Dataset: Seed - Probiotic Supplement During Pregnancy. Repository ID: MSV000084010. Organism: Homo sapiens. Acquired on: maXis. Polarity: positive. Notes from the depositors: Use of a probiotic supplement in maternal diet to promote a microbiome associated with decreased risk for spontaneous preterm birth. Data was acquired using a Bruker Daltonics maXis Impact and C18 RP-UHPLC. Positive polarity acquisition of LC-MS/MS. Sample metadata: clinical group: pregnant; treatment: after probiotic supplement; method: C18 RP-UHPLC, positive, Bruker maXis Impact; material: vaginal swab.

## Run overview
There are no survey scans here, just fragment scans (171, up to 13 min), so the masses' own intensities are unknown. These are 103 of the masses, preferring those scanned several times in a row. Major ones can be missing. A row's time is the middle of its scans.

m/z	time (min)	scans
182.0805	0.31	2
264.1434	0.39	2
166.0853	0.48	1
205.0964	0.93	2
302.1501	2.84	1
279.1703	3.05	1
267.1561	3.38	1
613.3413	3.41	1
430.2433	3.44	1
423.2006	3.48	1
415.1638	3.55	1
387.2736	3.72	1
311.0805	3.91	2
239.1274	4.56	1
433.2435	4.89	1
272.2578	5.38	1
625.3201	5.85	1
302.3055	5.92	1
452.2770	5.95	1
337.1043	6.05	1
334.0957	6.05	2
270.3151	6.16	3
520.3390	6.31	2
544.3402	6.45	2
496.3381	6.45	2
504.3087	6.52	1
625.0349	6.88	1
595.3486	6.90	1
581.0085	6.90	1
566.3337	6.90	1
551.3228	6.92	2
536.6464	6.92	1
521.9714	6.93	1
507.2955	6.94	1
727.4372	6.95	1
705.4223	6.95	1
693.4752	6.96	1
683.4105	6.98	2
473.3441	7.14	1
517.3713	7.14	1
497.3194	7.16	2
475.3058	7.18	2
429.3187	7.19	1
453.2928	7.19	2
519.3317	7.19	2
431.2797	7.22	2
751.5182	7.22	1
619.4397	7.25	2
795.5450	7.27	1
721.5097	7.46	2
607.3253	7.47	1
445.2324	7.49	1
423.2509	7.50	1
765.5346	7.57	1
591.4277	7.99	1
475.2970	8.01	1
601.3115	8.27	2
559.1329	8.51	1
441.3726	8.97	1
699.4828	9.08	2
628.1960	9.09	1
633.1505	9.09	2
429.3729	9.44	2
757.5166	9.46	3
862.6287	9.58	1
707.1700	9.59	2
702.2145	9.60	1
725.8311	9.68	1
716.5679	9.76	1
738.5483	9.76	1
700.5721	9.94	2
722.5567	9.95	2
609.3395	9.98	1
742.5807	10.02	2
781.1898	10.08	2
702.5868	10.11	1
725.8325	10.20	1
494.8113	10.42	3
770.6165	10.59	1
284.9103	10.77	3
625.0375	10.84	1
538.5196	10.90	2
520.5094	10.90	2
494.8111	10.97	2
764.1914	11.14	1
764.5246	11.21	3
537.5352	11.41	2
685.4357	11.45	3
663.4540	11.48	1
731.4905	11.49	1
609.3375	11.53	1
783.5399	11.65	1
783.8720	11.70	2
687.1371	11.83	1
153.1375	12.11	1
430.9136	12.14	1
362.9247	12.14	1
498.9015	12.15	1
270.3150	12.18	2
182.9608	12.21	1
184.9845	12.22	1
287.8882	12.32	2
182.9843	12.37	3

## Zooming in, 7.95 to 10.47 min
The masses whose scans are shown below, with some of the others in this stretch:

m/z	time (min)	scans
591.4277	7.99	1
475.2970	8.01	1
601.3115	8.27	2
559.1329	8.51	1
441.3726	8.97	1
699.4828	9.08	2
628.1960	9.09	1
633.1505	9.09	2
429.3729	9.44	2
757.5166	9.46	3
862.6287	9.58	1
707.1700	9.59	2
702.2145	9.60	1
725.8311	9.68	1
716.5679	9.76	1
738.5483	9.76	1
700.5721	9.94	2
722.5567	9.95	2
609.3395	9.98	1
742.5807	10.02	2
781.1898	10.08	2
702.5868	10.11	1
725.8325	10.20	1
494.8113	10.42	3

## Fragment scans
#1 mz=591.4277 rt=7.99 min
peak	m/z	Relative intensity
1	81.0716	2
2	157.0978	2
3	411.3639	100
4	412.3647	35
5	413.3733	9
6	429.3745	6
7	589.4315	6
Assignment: Neutral losses: C6H12O6 to 411.3639. Ion formula probably C35H59O7+. This scan alone may not settle the call.

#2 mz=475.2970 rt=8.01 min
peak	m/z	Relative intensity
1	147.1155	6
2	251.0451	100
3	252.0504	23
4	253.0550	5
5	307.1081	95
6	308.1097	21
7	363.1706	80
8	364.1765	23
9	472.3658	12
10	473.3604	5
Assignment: Ion C28H44O4P+, likely [M+H]+ of C28H43O4P; structure open.

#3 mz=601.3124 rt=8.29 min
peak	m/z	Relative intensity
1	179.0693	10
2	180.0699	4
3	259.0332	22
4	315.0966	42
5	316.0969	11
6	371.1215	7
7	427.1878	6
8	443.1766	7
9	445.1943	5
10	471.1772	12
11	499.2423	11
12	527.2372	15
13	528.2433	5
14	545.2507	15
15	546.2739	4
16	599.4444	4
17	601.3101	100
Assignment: Ion C28H51NaO10P+, likely [M+Na]+ of C28H51O10P; structure open.

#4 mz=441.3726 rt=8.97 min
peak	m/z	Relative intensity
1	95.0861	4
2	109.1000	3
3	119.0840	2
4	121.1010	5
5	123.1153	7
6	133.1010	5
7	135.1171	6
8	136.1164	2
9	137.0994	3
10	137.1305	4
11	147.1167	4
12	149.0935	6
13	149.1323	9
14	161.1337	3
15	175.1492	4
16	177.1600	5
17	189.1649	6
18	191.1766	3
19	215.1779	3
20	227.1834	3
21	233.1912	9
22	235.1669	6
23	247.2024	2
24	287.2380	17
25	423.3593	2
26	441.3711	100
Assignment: Neutral losses: H2O to 423.3593. Ion formula C30H49O2+; adduct and structure open. This scan alone may not settle the call.

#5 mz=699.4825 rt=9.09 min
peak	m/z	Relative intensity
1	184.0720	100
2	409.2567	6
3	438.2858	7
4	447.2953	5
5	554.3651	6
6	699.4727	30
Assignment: Candidate ion formulas, none certain: C34H73N2O8P2+ 0.14.

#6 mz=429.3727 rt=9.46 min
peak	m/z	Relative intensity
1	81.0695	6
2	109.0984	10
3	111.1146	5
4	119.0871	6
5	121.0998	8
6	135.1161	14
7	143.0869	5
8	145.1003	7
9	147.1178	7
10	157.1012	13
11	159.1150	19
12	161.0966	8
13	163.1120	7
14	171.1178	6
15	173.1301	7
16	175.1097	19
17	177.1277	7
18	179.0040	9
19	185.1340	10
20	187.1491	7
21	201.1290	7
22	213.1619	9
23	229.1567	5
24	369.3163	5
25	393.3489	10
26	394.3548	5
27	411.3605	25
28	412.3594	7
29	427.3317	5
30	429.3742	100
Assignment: Neutral losses: H2O to 411.3605, 2 H2O to 393.3489. Low-mass fragments fit 157.1012 C12H13+, 145.1003 C11H13+, 135.1161 C10H15+, 121.0998 C9H13+, 81.0695 C6H9+.

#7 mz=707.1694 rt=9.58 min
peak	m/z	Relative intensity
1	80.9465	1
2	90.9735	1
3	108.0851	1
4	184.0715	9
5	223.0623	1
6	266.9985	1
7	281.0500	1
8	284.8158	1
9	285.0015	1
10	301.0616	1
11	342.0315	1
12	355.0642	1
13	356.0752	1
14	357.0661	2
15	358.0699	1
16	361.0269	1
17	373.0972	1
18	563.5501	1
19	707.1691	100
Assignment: Likely siloxane background ion. This scan alone may not settle the call.

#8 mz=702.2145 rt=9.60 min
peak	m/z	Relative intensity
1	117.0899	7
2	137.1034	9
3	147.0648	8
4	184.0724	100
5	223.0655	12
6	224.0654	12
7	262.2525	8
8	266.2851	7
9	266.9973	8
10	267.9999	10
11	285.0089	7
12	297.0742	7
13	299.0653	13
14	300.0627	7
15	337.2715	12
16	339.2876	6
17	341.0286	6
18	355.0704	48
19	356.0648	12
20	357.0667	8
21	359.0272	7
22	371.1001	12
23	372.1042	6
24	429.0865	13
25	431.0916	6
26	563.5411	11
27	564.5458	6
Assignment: Likely siloxane background ion. This scan alone may not settle the call.

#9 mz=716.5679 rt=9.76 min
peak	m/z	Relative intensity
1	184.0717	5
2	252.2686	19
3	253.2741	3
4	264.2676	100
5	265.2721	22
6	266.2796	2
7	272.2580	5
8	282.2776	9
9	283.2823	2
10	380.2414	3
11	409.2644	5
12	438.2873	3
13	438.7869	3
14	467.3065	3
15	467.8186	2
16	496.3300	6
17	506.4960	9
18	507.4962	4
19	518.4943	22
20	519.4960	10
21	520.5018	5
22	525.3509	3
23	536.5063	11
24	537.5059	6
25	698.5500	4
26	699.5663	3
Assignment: A weak lead: HexCer 34:1;O3, C40H77NO9, [M+H]+.

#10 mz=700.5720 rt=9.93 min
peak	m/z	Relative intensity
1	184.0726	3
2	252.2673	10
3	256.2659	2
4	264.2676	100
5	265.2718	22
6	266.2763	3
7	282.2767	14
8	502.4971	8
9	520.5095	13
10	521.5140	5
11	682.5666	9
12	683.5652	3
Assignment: [M+H]+ of HexCer 18:1;O2/16:0, C40H77NO8 (rule-based lipid annotation). Double-bond positions are not determined.

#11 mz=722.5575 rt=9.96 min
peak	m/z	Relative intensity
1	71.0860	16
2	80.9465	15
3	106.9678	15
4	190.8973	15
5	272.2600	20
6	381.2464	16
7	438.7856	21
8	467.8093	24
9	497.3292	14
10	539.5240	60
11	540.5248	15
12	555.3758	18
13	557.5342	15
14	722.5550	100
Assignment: Elutes with scan 10, and together they fit one molecule, C40H77NO8, as [M+H]+ there and [M+Na]+ here. Without that clue: Ion formula probably C42H76NO8+. This scan alone may not settle the call.

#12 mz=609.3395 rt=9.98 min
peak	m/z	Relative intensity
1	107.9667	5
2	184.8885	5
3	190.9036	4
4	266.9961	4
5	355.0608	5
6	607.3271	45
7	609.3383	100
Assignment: Ion formula probably C34H50NaO8+. This scan alone may not settle the call.

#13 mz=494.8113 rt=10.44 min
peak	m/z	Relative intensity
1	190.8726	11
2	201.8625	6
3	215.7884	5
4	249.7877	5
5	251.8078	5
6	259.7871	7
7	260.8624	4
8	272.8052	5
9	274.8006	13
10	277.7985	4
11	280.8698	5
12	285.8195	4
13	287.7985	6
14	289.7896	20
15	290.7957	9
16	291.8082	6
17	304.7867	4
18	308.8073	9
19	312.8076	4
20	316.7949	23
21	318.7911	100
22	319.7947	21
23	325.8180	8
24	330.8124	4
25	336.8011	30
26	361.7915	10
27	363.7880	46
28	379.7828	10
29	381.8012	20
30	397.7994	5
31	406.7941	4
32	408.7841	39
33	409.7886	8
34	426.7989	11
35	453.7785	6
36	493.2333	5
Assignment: Likely inorganic or metal-containing ion.

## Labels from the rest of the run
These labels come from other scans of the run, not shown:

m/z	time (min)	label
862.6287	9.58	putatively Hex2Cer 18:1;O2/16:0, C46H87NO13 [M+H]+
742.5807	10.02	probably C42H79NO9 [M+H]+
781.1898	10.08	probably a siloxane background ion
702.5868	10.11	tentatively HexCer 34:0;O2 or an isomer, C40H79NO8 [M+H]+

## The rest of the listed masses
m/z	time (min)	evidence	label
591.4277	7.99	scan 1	tentatively C35H59O7+
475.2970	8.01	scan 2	probably C28H43O4P [M+H]+
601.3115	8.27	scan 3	probably C28H51O10P [M+Na]+
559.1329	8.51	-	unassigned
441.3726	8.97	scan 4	probably C30H49O2+
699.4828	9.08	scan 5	unassigned
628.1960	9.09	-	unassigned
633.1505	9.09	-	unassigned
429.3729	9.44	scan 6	unassigned
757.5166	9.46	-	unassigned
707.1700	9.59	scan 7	probably a siloxane background ion
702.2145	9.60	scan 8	probably a siloxane background ion
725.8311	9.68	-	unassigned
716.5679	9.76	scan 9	tentatively HexCer 34:1;O3, C40H77NO9 [M+H]+
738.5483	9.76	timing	probably [M+Na]+ of the molecule that gives 716.5679 (tentatively HexCer 34:1;O3)
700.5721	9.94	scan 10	HexCer 18:1;O2/16:0, C40H77NO8 [M+H]+
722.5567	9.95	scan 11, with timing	tentatively C42H76NO8+, though it may just be [M+Na]+ of the molecule that gives 700.5721 (HexCer 18:1;O2/16:0)
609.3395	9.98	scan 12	tentatively C34H50NaO8+
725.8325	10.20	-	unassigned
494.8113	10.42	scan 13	probably an inorganic or metal-containing ion

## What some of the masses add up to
- At 9.76 min, 2 masses probably come from one molecule, tentatively HexCer 34:1;O3 (C40H77NO9): 716.5679 [M+H]+ and 738.5483 [M+Na]+.